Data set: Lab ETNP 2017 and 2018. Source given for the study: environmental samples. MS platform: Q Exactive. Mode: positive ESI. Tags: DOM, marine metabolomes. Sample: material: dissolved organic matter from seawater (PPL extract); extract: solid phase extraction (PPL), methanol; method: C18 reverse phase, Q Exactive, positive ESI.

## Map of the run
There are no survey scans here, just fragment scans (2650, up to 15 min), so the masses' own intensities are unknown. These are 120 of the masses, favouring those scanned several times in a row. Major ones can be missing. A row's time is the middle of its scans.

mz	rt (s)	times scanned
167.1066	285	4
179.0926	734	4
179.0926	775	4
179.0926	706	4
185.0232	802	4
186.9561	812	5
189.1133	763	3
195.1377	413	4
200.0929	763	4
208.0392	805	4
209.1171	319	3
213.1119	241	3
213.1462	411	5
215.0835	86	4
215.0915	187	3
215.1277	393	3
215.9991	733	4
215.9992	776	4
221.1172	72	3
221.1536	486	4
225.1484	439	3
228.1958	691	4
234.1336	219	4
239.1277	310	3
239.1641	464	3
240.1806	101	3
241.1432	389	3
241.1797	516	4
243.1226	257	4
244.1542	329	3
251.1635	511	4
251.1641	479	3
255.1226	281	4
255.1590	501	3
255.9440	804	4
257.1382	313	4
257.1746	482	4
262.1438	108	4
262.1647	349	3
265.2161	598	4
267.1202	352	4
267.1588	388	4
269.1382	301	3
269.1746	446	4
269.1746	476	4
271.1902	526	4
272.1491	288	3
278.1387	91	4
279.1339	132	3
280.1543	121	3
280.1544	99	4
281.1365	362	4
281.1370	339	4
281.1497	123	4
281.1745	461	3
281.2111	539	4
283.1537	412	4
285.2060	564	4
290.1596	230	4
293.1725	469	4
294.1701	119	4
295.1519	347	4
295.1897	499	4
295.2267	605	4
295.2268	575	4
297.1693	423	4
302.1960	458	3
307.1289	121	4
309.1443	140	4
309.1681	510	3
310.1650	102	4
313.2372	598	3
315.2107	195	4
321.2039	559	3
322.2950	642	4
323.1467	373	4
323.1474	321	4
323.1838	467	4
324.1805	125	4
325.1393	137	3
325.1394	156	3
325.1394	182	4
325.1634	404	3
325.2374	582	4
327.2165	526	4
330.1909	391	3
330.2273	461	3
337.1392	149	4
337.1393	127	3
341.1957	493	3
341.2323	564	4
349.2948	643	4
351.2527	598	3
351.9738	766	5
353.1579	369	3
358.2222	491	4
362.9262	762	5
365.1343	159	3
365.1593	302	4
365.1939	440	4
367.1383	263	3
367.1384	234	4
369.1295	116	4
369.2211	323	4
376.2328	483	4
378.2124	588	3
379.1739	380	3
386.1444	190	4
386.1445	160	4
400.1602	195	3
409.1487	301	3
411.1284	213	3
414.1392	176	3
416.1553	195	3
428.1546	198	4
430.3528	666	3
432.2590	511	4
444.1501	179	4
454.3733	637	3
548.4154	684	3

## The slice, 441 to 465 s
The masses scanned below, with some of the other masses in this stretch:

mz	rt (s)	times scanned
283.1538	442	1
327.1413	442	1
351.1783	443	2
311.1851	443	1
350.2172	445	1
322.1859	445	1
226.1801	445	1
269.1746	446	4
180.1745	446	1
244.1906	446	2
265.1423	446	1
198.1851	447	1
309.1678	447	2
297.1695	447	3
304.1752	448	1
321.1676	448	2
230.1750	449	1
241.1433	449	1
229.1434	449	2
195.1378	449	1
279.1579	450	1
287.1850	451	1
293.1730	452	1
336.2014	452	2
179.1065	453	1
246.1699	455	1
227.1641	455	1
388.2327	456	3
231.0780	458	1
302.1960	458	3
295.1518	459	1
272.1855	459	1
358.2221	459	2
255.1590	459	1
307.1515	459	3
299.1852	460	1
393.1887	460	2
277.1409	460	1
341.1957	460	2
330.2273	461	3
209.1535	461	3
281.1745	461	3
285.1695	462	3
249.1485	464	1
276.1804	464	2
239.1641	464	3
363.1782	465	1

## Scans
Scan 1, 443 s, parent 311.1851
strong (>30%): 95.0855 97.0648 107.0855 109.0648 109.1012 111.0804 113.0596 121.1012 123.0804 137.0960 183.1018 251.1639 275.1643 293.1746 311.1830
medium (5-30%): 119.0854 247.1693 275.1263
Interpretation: Ion formula C17H27O5+; adduct and structure open. Another ion of the same compound would help confirm this. (p = 0.98).
Annotated peaks: 311.1830 C17H27O5+ (precursor); 293.1746 C17H25O4+; 275.1643 C17H23O3+; 251.1639 C15H23O3+; 247.1693 C16H23O2+; 183.1018 C10H15O3+; 119.0854 C9H11+; 113.0596 C6H9O2+; 111.0804 C7H11O+; 109.1012 C8H13+; 109.0648 C7H9O+; 107.0855 C8H11+; 97.0648 C6H9O+; 95.0855 C7H11+

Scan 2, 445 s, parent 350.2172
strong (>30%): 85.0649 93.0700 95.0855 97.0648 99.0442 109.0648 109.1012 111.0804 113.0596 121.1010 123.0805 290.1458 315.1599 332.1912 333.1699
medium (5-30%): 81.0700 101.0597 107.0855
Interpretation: Tentative composition C16H32NO7+. (p = 0.57).
Annotated peaks: 113.0596 C6H9O2+; 111.0804 C7H11O+; 109.1012 C8H13+; 109.0648 C7H9O+; 107.0855 C8H11+; 101.0597 C5H9O2+; 99.0442 C5H7O2+; 97.0648 C6H9O+; 95.0855 C7H11+; 93.0700 C7H9+; 85.0649 C5H9O+; 81.0700 C6H9+

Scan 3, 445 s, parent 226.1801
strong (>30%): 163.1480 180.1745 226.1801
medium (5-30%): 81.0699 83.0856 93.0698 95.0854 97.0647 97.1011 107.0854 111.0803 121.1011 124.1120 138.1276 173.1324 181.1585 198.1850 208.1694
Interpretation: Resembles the [M+H-H2O]+ spectrum of Brassylic acid (O=C(O)CCCCCCCCCCCC(=O)O, m/z 227.1642); the precursor differs by +HN -O. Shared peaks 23, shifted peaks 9. That gives C13H24NO2+. Reads as O replaced by NH (such as acid to amide). The formula is firmer than the structure.
Annotated peaks: 226.1801 C13H24NO2+ (precursor); 208.1694 C13H22NO+; 181.1585 C12H21O+; 180.1745 C12H22N+; 173.1324 C13H17+; 163.1480 C12H19+; 138.1276 C9H16N+; 124.1120 C8H14N+; 111.0803 C7H11O+; 107.0854 C8H11+; 97.1011 C7H13+; 97.0647 C6H9O+; 95.0854 C7H11+; 93.0698 C7H9+; 83.0856 C6H11+; 81.0699 C6H9+

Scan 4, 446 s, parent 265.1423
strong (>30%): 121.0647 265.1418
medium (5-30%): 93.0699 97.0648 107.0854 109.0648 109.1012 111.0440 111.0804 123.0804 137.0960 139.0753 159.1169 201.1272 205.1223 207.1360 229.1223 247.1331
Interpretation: Ion formula C15H21O4+; adduct and structure open. (p = 1.00).
Annotated peaks: 265.1418 C15H21O4+ (precursor); 247.1331 C15H19O3+; 229.1223 C15H17O2+; 205.1223 C13H17O2+; 201.1272 C14H17O+; 159.1169 C12H15+; 139.0753 C8H11O2+; 121.0647 C8H9O+; 111.0804 C7H11O+; 111.0440 C6H7O2+; 109.1012 C8H13+; 109.0648 C7H9O+; 107.0854 C8H11+; 97.0648 C6H9O+; 93.0699 C7H9+

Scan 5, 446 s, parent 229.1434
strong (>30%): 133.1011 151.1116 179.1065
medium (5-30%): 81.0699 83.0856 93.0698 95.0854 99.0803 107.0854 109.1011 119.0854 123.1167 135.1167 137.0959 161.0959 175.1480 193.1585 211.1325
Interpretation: Ion C12H21O4+, likely [M+H]+ of C12H20O4; structure open. (p = 0.96).
Annotated peaks: 211.1325 C12H19O3+; 179.1065 C11H15O2+; 161.0959 C11H13O+; 151.1116 C10H15O+; 135.1167 C10H15+; 119.0854 C9H11+; 109.1011 C8H13+; 107.0854 C8H11+; 99.0803 C6H11O+; 95.0854 C7H11+; 93.0698 C7H9+; 83.0856 C6H11+; 81.0699 C6H9+

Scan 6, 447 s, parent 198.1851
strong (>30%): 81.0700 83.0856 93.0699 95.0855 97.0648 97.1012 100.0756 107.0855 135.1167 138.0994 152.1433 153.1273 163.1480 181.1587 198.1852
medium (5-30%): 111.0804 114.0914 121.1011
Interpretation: Ion C12H24NO+, likely [M+H]+ of C12H23NO; structure open. (p = 0.92).
Annotated peaks: 198.1852 C12H24NO+ (precursor); 181.1587 C12H21O+; 163.1480 C12H19+; 153.1273 C10H17O+; 152.1433 C10H18N+; 135.1167 C10H15+; 114.0914 C6H12NO+; 111.0804 C7H11O+; 107.0855 C8H11+; 100.0756 C5H10NO+; 97.1012 C7H13+; 97.0648 C6H9O+; 95.0855 C7H11+; 93.0699 C7H9+; 83.0856 C6H11+; 81.0700 C6H9+

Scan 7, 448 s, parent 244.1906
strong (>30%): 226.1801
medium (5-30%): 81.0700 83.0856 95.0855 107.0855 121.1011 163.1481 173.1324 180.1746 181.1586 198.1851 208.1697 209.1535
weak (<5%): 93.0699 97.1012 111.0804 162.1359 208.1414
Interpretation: Ion C13H26NO3+, likely [M+H]+ of C13H25NO3; structure open. (p = 0.97). Class: Fatty Acyls.
Structure candidates for C13H25NO3 [M+H]+, most likely first: 0.21 13-amino-13-oxotridecanoic acid, NC(=O)CCCCCCCCCCCC(=O)O (in silico); 0.79 none of these
Annotated peaks: 226.1801 C13H24NO2+; 209.1535 C13H21O2+; 208.1697 C13H22NO+; 198.1851 C12H24NO+; 181.1586 C12H21O+; 180.1746 C12H22N+; 173.1324 C13H17+; 163.1481 C12H19+; 111.0804 C7H11O+; 107.0855 C8H11+; 97.1012 C7H13+; 95.0855 C7H11+; 93.0699 C7H9+; 83.0856 C6H11+; 81.0700 C6H9+

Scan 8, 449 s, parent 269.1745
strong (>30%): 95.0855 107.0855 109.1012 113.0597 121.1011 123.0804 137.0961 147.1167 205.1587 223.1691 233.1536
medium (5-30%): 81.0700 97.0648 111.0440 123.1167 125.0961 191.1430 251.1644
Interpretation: Ion formula C15H25O4+; adduct and structure open. (p = 1.00).
Annotated peaks: 251.1644 C15H23O3+; 233.1536 C15H21O2+; 223.1691 C14H23O2+; 205.1587 C14H21O+; 191.1430 C13H19O+; 147.1167 C11H15+; 125.0961 C8H13O+; 113.0597 C6H9O2+; 111.0440 C6H7O2+; 109.1012 C8H13+; 107.0855 C8H11+; 97.0648 C6H9O+; 95.0855 C7H11+; 81.0700 C6H9+

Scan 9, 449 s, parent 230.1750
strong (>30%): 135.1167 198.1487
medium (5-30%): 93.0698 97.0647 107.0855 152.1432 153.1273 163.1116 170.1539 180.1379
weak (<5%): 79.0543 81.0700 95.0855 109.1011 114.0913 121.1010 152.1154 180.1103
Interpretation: Ion C12H24NO3+, likely [M+H]+ of C12H23NO3; structure open. (p = 1.00). Class: Fatty Acyls.
Annotated peaks: 198.1487 C11H20NO2+; 180.1379 C11H18NO+; 170.1539 C10H20NO+; 163.1116 C11H15O+; 153.1273 C10H17O+; 152.1432 C10H18N+; 135.1167 C10H15+; 114.0913 C6H12NO+; 107.0855 C8H11+; 97.0647 C6H9O+; 95.0855 C7H11+; 93.0698 C7H9+; 81.0700 C6H9+

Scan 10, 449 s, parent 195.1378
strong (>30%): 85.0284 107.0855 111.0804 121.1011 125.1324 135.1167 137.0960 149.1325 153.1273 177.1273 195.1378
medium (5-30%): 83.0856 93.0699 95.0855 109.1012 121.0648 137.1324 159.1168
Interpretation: Ion C12H19O2+, likely [M+H]+ of C12H18O2; structure open. (p = 0.90).
Annotated peaks: 195.1378 C12H19O2+ (precursor); 177.1273 C12H17O+; 159.1168 C12H15+; 153.1273 C10H17O+; 149.1325 C11H17+; 137.1324 C10H17+; 135.1167 C10H15+; 125.1324 C9H17+; 121.0648 C8H9O+; 111.0804 C7H11O+; 109.1012 C8H13+; 107.0855 C8H11+; 95.0855 C7H11+; 93.0699 C7H9+; 85.0284 C4H5O2+; 83.0856 C6H11+

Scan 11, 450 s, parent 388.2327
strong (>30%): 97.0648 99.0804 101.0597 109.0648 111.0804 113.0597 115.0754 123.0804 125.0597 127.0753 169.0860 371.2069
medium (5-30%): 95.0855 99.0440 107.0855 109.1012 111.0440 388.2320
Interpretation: Ion C19H34NO7+, likely [M+NH4]+ of C19H30O7; structure open. (p = 0.94).
Annotated peaks: 388.2320 C19H34NO7+ (precursor); 371.2069 C19H31O7+; 169.0860 C9H13O3+; 127.0753 C7H11O2+; 125.0597 C7H9O2+; 115.0754 C6H11O2+; 113.0597 C6H9O2+; 111.0804 C7H11O+; 111.0440 C6H7O2+; 109.1012 C8H13+; 109.0648 C7H9O+; 107.0855 C8H11+; 101.0597 C5H9O2+; 99.0804 C6H11O+; 99.0440 C5H7O2+; 97.0648 C6H9O+; 95.0855 C7H11+

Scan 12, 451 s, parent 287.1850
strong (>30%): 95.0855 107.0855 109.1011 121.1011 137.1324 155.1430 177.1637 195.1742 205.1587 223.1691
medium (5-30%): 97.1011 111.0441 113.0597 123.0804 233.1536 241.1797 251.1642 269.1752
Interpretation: Ion formula C15H27O5+; adduct and structure open. (p = 0.99).
Annotated peaks: 269.1752 C15H25O4+; 251.1642 C15H23O3+; 241.1797 C14H25O3+; 233.1536 C15H21O2+; 223.1691 C14H23O2+; 205.1587 C14H21O+; 195.1742 C13H23O+; 177.1637 C13H21+; 155.1430 C10H19O+; 137.1324 C10H17+; 113.0597 C6H9O2+; 111.0441 C6H7O2+; 109.1011 C8H13+; 107.0855 C8H11+; 97.1011 C7H13+; 95.0855 C7H11+

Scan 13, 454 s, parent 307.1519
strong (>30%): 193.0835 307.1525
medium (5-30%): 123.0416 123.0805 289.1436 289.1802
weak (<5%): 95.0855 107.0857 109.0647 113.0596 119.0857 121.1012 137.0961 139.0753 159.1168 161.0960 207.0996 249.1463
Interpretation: Ion C15H24NaO5+, likely [M+Na]+ of C15H24O5; structure open. (p = 0.79).
Annotated peaks: 307.1525 C15H24NaO5+ (precursor); 249.1463 C13H22NaO3+; 207.0996 C10H16NaO3+; 193.0835 C9H14NaO3+; 161.0960 C11H13O+; 159.1168 C12H15+; 139.0753 C8H11O2+; 123.0416 C5H8NaO2+; 119.0857 C9H11+; 113.0596 C6H9O2+; 109.0647 C7H9O+; 107.0857 C8H11+; 95.0855 C7H11+

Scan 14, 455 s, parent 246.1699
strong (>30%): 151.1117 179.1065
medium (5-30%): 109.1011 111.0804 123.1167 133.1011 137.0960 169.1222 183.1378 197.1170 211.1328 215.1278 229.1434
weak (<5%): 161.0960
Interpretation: Ion formula C12H24NO4+; adduct and structure open. (p = 1.00).
Annotated peaks: 229.1434 C12H21O4+; 215.1278 C11H19O4+; 211.1328 C12H19O3+; 197.1170 C11H17O3+; 183.1378 C11H19O2+; 179.1065 C11H15O2+; 169.1222 C10H17O2+; 151.1117 C10H15O+; 111.0804 C7H11O+; 109.1011 C8H13+

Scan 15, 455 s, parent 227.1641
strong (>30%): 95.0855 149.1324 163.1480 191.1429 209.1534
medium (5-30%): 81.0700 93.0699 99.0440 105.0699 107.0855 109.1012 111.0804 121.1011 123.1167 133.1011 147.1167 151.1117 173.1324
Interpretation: Ion formula C13H23O3+; adduct and structure open. (p = 1.00).
Annotated peaks: 209.1534 C13H21O2+; 191.1429 C13H19O+; 173.1324 C13H17+; 163.1480 C12H19+; 151.1117 C10H15O+; 149.1324 C11H17+; 147.1167 C11H15+; 111.0804 C7H11O+; 109.1012 C8H13+; 107.0855 C8H11+; 105.0699 C8H9+; 99.0440 C5H7O2+; 95.0855 C7H11+; 93.0699 C7H9+; 81.0700 C6H9+

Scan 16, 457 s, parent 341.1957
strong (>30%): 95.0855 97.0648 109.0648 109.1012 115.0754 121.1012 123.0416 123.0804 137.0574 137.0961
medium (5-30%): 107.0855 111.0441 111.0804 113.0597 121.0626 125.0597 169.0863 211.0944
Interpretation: Tentative composition C18H29O6+. (p = 0.80).
Annotated peaks: 169.0863 C9H13O3+; 125.0597 C7H9O2+; 115.0754 C6H11O2+; 113.0597 C6H9O2+; 111.0804 C7H11O+; 111.0441 C6H7O2+; 109.1012 C8H13+; 109.0648 C7H9O+; 107.0855 C8H11+; 97.0648 C6H9O+; 95.0855 C7H11+

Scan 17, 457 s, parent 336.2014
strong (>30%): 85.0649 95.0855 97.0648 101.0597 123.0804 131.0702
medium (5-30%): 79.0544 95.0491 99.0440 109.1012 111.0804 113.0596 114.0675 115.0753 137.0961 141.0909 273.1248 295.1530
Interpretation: Ion C15H30NO7+, likely [M+NH4]+ of C15H26O7; structure open. (p = 0.81).
Annotated peaks: 141.0909 C8H13O2+; 131.0702 C6H11O3+; 115.0753 C6H11O2+; 113.0596 C6H9O2+; 111.0804 C7H11O+; 109.1012 C8H13+; 101.0597 C5H9O2+; 99.0440 C5H7O2+; 97.0648 C6H9O+; 95.0855 C7H11+; 95.0491 C6H7O+; 85.0649 C5H9O+; 79.0544 C6H7+

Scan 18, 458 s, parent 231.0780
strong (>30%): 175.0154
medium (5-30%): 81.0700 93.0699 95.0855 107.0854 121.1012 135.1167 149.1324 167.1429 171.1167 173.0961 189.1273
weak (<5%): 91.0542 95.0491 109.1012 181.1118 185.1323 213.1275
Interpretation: Precursor loses C4H8 to 175.0154. Low-mass fragments fit 135.1167 C10H15+, 107.0854 C8H11+, 95.0855 C7H11+, 93.0699 C7H9+, 81.0700 C6H9+. Candidate ion formulas, none certain: C10H16O4P+, score 0.12. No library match.

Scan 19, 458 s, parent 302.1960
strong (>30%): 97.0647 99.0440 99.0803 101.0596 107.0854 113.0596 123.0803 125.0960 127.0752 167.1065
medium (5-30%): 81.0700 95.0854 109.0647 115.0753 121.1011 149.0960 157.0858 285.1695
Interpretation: Elutes with scan 13, and the two masses fit one molecule, C15H24O5, as [M+Na]+ there and [M+NH4]+ here. So this ion is probably C15H28NO5+.
Annotated peaks: 285.1695 C15H25O5+; 167.1065 C10H15O2+; 157.0858 C8H13O3+; 149.0960 C10H13O+; 127.0752 C7H11O2+; 125.0960 C8H13O+; 115.0753 C6H11O2+; 113.0596 C6H9O2+; 109.0647 C7H9O+; 107.0854 C8H11+; 101.0596 C5H9O2+; 99.0803 C6H11O+; 99.0440 C5H7O2+; 97.0647 C6H9O+; 95.0854 C7H11+; 81.0700 C6H9+

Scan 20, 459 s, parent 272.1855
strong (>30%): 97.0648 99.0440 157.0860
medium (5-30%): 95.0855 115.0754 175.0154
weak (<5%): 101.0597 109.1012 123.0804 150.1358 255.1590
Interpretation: Ion C14H26NO4+, likely [M+NH4]+ of C14H22O4; structure open. (p = 0.95).
Annotated peaks: 157.0860 C8H13O3+; 115.0754 C6H11O2+; 109.1012 C8H13+; 101.0597 C5H9O2+; 99.0440 C5H7O2+; 97.0648 C6H9O+; 95.0855 C7H11+

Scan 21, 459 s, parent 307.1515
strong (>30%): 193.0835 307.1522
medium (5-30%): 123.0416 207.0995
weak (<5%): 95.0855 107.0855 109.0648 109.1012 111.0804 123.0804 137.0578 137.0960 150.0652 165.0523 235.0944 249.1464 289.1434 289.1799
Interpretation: Ion C15H24NaO5+, likely [M+Na]+ of C15H24O5; structure open. (p = 0.79).
Annotated peaks: 307.1522 C15H24NaO5+ (precursor); 249.1464 C13H22NaO3+; 235.0944 C11H16NaO4+; 207.0995 C10H16NaO3+; 193.0835 C9H14NaO3+; 165.0523 C7H10NaO3+; 137.0578 C6H10NaO2+; 123.0416 C5H8NaO2+; 111.0804 C7H11O+; 109.0648 C7H9O+

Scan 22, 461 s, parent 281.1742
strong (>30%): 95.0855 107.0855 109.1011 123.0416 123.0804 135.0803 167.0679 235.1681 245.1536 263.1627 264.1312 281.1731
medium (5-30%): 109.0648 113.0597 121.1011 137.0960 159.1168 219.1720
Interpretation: Ion formula C16H25O4+; adduct and structure open. (p = 1.00).
Annotated peaks: 281.1731 C16H25O4+ (precursor); 245.1536 C16H21O2+; 159.1168 C12H15+; 135.0803 C9H11O+; 113.0597 C6H9O2+; 109.1011 C8H13+; 109.0648 C7H9O+; 107.0855 C8H11+; 95.0855 C7H11+

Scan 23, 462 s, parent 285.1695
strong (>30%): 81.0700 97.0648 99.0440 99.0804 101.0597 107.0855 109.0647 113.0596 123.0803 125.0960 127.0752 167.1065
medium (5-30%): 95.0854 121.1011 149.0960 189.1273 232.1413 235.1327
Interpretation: Appears at about the same time as scan 13, and together they fit one molecule, C15H24O5, as [M+Na]+ there and [M+H]+ here. The ion is then C15H25O5+.
Annotated peaks: 235.1327 C14H19O3+; 189.1273 C13H17O+; 167.1065 C10H15O2+; 149.0960 C10H13O+; 127.0752 C7H11O2+; 125.0960 C8H13O+; 113.0596 C6H9O2+; 109.0647 C7H9O+; 107.0855 C8H11+; 101.0597 C5H9O2+; 99.0804 C6H11O+; 99.0440 C5H7O2+; 97.0648 C6H9O+; 95.0854 C7H11+; 81.0700 C6H9+

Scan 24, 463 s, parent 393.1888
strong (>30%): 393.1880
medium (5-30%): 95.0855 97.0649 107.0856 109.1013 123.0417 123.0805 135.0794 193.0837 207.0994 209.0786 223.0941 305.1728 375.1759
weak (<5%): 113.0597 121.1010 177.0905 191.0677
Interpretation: This mass peaks at the same time as that of scan 11, and together they fit one molecule, C19H30O7, as [M+NH4]+ there and [M+Na]+ here. Going by this scan only: Low-mass fragments fit 113.0597 C6H9O2+, 109.1013 C8H13+, 107.0856 C8H11+, 97.0649 C6H9O+, 95.0855 C7H11+. Candidate ion formulas, none certain: C19H30NaO7+, score 0.11. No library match.

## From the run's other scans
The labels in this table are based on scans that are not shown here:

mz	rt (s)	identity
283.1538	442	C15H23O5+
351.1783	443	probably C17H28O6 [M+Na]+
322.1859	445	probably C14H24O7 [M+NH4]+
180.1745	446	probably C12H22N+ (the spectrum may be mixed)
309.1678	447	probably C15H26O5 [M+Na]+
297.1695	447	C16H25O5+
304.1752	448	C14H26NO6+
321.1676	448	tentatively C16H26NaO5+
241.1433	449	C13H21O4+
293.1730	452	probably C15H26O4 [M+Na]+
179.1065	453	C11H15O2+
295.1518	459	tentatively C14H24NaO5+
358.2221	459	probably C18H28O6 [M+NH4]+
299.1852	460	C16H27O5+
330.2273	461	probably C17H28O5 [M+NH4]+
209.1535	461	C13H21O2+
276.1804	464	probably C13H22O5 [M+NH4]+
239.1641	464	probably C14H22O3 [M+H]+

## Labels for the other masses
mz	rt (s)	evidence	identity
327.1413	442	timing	probably [M+Na]+ of the molecule that gives 322.1859 (C14H24O7)
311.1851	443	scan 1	probably C17H27O5+
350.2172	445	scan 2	tentatively C16H32NO7+
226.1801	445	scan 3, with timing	probably [M+H-H2O]+ of the molecule that gives 244.1906 (C13H25NO3)
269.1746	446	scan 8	C15H25O4+
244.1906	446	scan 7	probably C13H25NO3 [M+H]+
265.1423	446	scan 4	C15H21O4+
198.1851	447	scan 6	probably C12H23NO [M+H]+
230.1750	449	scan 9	probably C12H23NO3 [M+H]+
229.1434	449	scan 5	probably C12H20O4 [M+H]+
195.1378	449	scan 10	probably C12H18O2 [M+H]+
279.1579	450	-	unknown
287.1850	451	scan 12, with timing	probably [M+H]+ of the molecule that gives 309.1678 (C15H26O5)
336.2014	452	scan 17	probably C15H26O7 [M+NH4]+
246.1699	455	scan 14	C12H24NO4+
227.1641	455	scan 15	C13H23O3+
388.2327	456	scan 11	probably C19H30O7 [M+NH4]+
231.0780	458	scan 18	unknown
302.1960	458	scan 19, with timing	probably [M+NH4]+ of the molecule that gives 285.1695 (C15H24O5)
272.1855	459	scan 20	probably C14H22O4 [M+NH4]+
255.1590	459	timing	probably [M+H]+ of the molecule that gives 272.1855 (C14H22O4)
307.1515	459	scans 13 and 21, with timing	probably [M+Na]+ of the molecule that gives 285.1695 (C15H24O5)
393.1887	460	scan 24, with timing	probably [M+Na]+ of the molecule that gives 388.2327 (C19H30O7)
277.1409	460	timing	probably [M+Na]+ of the molecule that gives 272.1855 (C14H22O4)
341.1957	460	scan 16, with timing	probably [M+H]+ of the molecule that gives 358.2221 (C18H28O6)
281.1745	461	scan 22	C16H25O4+
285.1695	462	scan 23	probably C15H24O5 [M+H]+
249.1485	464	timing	probably [M+H-2H2O]+ of the molecule that gives 285.1695 (C15H24O5)
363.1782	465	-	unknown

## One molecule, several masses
- At 445 s, 2 masses probably come from one molecule, C14H24O7: 322.1859 [M+NH4]+ and 327.1413 [M+Na]+.
- At 446 s, 2 masses probably come from one molecule, C13H25NO3: 244.1906 [M+H]+ and 226.1801 [M+H-H2O]+.
- At 447 s, 2 masses probably come from one molecule, C15H26O5: 309.1678 [M+Na]+ and 287.1850 [M+H]+.
- At 456 s, 2 masses probably come from one molecule, C19H30O7: 388.2327 [M+NH4]+ and 393.1887 [M+Na]+.
- At 459 s, 3 masses probably come from one molecule, C14H22O4: 272.1855 [M+NH4]+, 255.1590 [M+H]+ and 277.1409 [M+Na]+.
- At 459 s, 2 masses probably come from one molecule, C18H28O6: 358.2221 [M+NH4]+ and 341.1957 [M+H]+.
- At 462 s, 4 masses probably come from one molecule, C15H24O5: 285.1695 [M+H]+, 307.1515 [M+Na]+, 302.1960 [M+NH4]+ and 249.1485 [M+H-2H2O]+.